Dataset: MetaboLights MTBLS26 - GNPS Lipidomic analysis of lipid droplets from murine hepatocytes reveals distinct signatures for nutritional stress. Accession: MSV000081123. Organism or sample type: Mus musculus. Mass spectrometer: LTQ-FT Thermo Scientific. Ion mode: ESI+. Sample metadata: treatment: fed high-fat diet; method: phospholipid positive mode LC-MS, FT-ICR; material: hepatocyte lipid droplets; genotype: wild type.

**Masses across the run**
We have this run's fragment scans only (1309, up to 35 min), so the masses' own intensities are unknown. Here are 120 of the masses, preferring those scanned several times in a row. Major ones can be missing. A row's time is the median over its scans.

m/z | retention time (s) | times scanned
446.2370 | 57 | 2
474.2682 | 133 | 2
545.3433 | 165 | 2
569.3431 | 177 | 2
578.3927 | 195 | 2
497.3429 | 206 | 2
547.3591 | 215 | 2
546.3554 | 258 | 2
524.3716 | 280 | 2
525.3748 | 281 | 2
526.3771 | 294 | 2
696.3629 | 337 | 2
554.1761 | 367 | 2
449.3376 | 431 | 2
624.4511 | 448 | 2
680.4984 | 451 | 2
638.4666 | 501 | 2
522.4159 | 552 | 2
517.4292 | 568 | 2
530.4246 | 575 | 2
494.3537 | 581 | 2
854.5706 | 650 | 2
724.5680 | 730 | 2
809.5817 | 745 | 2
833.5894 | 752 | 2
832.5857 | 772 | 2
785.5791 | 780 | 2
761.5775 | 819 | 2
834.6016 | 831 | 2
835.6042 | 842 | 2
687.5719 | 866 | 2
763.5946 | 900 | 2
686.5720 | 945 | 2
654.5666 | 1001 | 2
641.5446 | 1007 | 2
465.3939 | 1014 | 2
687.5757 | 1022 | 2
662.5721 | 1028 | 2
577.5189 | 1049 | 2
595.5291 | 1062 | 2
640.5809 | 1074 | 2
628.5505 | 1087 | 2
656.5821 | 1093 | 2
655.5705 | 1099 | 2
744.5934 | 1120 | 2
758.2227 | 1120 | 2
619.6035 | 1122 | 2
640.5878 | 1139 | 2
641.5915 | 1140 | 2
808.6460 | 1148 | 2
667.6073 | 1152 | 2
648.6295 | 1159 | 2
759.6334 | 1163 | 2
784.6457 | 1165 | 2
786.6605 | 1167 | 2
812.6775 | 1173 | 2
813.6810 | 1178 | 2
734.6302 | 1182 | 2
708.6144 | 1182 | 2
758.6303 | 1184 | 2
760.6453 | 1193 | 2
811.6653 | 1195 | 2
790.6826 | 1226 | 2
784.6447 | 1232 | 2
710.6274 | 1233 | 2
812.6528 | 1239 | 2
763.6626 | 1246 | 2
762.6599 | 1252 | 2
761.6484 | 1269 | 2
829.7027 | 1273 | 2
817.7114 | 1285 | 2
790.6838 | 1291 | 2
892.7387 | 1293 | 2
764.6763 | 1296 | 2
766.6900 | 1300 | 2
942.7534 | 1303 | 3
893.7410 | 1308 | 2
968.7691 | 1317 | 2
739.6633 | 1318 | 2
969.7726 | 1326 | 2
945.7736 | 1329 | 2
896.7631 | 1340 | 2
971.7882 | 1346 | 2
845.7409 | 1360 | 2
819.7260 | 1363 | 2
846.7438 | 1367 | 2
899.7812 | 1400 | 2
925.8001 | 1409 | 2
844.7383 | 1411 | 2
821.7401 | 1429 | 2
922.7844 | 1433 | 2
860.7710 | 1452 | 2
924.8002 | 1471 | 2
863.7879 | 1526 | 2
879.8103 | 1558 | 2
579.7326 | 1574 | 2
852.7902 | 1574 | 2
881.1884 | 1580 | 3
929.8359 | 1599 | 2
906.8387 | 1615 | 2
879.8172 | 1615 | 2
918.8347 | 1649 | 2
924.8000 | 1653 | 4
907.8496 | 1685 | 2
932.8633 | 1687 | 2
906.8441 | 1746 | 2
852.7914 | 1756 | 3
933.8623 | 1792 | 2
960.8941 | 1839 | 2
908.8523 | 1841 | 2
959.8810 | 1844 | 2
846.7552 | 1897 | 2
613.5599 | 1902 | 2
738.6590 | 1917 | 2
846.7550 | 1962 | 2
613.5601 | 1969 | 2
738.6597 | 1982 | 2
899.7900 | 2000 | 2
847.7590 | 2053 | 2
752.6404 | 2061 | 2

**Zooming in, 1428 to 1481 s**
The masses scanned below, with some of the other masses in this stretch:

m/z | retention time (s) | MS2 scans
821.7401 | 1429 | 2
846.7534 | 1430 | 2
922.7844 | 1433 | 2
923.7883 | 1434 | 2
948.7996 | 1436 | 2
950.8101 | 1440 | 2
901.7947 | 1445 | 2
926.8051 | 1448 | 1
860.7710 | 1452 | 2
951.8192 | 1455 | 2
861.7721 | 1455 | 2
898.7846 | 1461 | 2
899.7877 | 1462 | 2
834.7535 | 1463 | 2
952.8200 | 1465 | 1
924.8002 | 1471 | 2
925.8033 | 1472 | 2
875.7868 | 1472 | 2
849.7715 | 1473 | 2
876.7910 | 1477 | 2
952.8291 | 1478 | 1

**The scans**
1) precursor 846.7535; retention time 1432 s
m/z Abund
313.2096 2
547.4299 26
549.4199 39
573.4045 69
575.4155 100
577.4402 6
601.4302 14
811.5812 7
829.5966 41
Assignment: Ion formula probably C53H100NO6+. Much of the strong signal is not assigned to this ion.

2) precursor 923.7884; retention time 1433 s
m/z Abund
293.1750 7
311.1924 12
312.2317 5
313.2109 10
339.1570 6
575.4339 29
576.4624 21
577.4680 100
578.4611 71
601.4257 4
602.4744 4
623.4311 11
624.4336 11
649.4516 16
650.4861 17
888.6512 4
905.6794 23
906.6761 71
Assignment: Ion formula probably C59H104NO6+. What was isolated is the M+1 isotope of that ion.

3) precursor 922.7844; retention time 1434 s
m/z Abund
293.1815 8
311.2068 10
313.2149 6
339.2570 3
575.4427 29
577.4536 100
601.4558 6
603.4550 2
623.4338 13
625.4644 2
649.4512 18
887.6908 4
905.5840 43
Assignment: Ion formula probably C59H104NO6+. This scan alone may not settle the call. Much of the strong signal is not assigned to this ion.

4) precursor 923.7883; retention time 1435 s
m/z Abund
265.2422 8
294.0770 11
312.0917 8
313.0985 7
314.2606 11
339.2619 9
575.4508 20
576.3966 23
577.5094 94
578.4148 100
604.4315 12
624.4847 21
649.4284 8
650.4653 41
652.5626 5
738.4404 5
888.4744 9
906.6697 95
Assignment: Ion formula probably C59H104NO6+. What was isolated is the M+1 isotope of that ion.

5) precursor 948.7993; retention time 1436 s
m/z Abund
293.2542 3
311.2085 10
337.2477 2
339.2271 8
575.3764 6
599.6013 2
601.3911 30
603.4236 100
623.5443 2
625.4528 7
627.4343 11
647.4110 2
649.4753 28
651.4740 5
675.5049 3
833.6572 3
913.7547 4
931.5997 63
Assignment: Ion formula probably C61H106NO6+. This scan alone may not settle the call. Much of the strong signal is not assigned to this ion.

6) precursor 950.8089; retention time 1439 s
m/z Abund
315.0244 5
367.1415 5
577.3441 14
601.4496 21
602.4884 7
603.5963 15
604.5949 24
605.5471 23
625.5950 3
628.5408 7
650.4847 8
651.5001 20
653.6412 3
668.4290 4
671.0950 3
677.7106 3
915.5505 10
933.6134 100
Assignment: Ion formula probably C61H108NO6+. This scan alone may not settle the call. Much of the strong signal is not assigned to this ion.

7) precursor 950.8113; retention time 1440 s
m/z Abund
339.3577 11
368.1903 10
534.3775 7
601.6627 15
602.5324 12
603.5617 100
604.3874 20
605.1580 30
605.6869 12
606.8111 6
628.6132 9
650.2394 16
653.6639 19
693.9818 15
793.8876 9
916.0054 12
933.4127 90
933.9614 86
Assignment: Ion formula probably C61H108NO6+. This scan alone may not settle the call. Much of the strong signal is not assigned to this ion.

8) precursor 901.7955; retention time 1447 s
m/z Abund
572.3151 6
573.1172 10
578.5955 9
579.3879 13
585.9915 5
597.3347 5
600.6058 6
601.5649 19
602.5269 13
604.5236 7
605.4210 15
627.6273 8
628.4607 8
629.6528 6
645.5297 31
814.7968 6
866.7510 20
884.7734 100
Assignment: Ion formula probably C56H105N2O6+. This ion alone may not settle the call.
Assigned peaks: 600.6058 C41H78NO+; 601.5649 C39H73N2O2+; 627.6273 C40H83O4+; 814.7968 C54H104NO3+ (loss of C2HNO3); 884.7734 C56H102NO6+ (loss of NH3)

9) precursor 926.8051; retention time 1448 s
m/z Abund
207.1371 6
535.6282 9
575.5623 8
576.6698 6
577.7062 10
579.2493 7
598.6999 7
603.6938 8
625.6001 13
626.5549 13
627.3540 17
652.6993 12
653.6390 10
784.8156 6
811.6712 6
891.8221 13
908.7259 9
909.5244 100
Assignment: Ion formula probably C59H106NO6+. What was isolated is the M+2 isotope of that ion.

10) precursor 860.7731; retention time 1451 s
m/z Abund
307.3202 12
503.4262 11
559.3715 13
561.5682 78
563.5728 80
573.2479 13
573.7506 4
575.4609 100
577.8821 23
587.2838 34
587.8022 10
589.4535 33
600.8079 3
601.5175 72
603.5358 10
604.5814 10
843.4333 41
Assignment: Ion formula probably C54H102NO6+. Much of the strong signal is not assigned to this ion.

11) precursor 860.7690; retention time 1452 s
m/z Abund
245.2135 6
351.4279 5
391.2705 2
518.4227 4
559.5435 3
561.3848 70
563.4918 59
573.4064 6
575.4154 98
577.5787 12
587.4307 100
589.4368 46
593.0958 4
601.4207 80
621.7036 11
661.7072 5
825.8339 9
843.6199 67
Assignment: Ion formula probably C54H102NO6+. This scan alone may not settle the call. Much of the strong signal is not assigned to this ion.

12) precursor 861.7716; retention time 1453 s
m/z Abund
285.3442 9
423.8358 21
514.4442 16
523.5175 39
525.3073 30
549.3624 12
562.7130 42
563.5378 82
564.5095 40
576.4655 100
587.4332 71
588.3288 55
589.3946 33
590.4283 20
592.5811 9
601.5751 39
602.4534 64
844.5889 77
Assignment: Ion formula probably C54H102NO6+. What was isolated is the M+1 isotope of that ion.

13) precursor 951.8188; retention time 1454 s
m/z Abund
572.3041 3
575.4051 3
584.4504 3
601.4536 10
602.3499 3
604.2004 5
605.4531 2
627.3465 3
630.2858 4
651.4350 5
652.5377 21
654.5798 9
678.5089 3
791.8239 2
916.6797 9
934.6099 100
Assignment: Ion formula probably C61H108NO6+. What was isolated is the M+1 isotope of that ion.

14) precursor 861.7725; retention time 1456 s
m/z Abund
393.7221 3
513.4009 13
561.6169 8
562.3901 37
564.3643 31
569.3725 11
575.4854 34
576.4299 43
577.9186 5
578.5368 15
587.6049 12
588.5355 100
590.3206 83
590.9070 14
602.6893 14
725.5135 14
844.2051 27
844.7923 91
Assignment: Ion formula probably C54H102NO6+. What was isolated is the M+1 isotope of that ion.

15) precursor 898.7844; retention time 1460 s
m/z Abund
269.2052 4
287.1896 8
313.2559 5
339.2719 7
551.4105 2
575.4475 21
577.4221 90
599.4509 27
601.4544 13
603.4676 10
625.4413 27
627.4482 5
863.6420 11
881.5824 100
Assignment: Ion formula probably C57H104NO6+. This scan alone may not settle the call. Much of the strong signal is not assigned to this ion.

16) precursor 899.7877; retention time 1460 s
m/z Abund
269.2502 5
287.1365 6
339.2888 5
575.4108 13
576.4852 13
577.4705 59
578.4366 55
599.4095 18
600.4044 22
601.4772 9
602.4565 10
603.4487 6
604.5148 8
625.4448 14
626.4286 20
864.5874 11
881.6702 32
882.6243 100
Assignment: Ion formula probably C57H104NO6+. What was isolated is the M+1 isotope of that ion.

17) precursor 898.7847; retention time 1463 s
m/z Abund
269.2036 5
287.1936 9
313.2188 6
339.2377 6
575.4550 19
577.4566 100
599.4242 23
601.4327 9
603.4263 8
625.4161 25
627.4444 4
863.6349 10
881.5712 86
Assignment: Ion formula probably C57H104NO6+. This scan alone may not settle the call. Much of the strong signal is not assigned to this ion.

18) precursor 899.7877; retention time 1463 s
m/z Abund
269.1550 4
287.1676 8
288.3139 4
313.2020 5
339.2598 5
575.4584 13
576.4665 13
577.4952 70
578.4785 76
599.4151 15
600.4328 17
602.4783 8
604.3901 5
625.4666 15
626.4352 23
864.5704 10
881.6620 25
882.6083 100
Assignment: Ion formula probably C57H104NO6+. What was isolated is the M+1 isotope of that ion.

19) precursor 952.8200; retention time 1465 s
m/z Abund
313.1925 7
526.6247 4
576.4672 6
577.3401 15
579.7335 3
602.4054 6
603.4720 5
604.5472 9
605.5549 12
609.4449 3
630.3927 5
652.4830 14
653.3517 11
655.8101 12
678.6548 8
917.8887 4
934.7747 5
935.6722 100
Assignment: Ion formula probably C61H108NO6+. What was isolated is the M+2 isotope of that ion.

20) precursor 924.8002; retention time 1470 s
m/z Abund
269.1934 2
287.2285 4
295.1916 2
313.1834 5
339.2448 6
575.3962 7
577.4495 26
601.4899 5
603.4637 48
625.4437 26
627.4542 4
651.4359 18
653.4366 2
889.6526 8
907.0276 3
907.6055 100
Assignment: Ion formula probably C59H106NO6+. Much of the strong signal is not assigned to this ion.

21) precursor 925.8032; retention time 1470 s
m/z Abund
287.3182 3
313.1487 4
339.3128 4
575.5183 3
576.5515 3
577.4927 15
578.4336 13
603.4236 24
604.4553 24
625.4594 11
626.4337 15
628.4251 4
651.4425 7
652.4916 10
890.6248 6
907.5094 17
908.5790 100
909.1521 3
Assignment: Ion formula probably C59H106NO6+. What was isolated is the M+1 isotope of that ion.

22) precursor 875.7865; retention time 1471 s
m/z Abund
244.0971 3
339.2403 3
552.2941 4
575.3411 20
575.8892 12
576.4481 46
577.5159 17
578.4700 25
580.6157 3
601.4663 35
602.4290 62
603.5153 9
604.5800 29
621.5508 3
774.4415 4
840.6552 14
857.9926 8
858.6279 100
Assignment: Ion formula probably C55H104NO6+. What was isolated is the M+1 isotope of that ion.

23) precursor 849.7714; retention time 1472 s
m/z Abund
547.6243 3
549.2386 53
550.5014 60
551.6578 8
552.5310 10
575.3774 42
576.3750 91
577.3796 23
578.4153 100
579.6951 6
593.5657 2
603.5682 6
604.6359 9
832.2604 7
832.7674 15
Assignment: Ion formula probably C53H102NO6+. What was isolated is the M+1 isotope of that ion.

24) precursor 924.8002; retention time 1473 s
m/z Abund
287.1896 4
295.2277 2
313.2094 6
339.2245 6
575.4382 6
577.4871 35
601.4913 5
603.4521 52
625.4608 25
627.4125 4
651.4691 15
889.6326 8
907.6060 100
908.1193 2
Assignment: Ion formula probably C59H106NO6+. This scan alone may not settle the call. Much of the strong signal is not assigned to this ion.

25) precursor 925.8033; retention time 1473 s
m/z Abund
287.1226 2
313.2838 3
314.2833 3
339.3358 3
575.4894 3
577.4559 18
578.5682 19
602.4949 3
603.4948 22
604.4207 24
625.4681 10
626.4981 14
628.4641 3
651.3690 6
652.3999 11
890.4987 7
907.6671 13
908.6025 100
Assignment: Ion formula probably C63H105O4+. Much of the strong signal is not assigned to this ion.

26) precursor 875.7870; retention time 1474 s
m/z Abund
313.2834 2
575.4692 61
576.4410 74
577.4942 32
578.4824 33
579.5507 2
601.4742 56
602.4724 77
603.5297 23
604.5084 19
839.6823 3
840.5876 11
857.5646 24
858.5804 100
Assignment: Ion formula probably C55H104NO6+. What was isolated is the M+1 isotope of that ion.

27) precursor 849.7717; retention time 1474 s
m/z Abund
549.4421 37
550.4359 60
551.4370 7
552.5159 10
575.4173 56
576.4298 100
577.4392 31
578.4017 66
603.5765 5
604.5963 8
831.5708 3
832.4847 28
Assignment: Ion formula probably C53H102NO6+. What was isolated is the M+1 isotope of that ion.

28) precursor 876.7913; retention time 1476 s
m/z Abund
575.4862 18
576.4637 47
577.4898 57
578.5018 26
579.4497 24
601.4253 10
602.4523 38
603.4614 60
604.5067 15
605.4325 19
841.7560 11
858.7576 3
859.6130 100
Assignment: Ion formula probably C55H104NO6+. What was isolated is the M+2 isotope of that ion.

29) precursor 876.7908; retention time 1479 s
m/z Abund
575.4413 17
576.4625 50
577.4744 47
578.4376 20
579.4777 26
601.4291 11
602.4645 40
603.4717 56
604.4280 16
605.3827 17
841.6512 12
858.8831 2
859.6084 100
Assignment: Ion formula probably C55H104NO6+. What was isolated is the M+2 isotope of that ion.

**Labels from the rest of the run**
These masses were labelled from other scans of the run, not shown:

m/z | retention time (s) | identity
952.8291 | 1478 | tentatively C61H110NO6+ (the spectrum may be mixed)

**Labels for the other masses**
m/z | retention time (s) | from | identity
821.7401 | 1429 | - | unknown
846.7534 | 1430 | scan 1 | tentatively C53H100NO6+ (the spectrum may be mixed)
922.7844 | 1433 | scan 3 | tentatively C59H104NO6+ (the spectrum may be mixed)
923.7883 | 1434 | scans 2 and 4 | perhaps an isotope peak of C59H104NO6+
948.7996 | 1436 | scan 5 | tentatively C61H106NO6+ (the spectrum may be mixed)
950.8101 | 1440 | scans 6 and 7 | tentatively C61H108NO6+ (the spectrum may be mixed)
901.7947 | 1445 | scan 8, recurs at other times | tentatively C56H105N2O6+ (perhaps background, or a peak's tail)
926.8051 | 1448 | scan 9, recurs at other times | perhaps an isotope peak of C59H106NO6+ (perhaps background, or a peak's tail)
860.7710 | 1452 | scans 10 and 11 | tentatively C54H102NO6+ (the spectrum may be mixed)
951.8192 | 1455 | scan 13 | perhaps an isotope peak of C61H108NO6+
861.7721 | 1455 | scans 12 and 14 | perhaps an isotope peak of C54H102NO6+
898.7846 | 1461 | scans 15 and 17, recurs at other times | tentatively C57H104NO6+ (the spectrum may be mixed) (perhaps background, or a peak's tail)
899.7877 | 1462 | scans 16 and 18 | perhaps an isotope peak of C57H104NO6+
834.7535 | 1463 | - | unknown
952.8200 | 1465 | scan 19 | perhaps an isotope peak of C61H108NO6+
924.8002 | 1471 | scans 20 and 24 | tentatively C59H106NO6+ (the spectrum may be mixed)
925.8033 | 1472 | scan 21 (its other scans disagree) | perhaps an isotope peak of C59H106NO6+
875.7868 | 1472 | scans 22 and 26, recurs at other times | perhaps an isotope peak of C55H104NO6+ (perhaps background, or a peak's tail)
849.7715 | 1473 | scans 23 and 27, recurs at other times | perhaps an isotope peak of C53H102NO6+ (perhaps background, or a peak's tail)
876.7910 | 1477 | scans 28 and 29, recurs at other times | perhaps an isotope peak of C55H104NO6+ (perhaps background, or a peak's tail)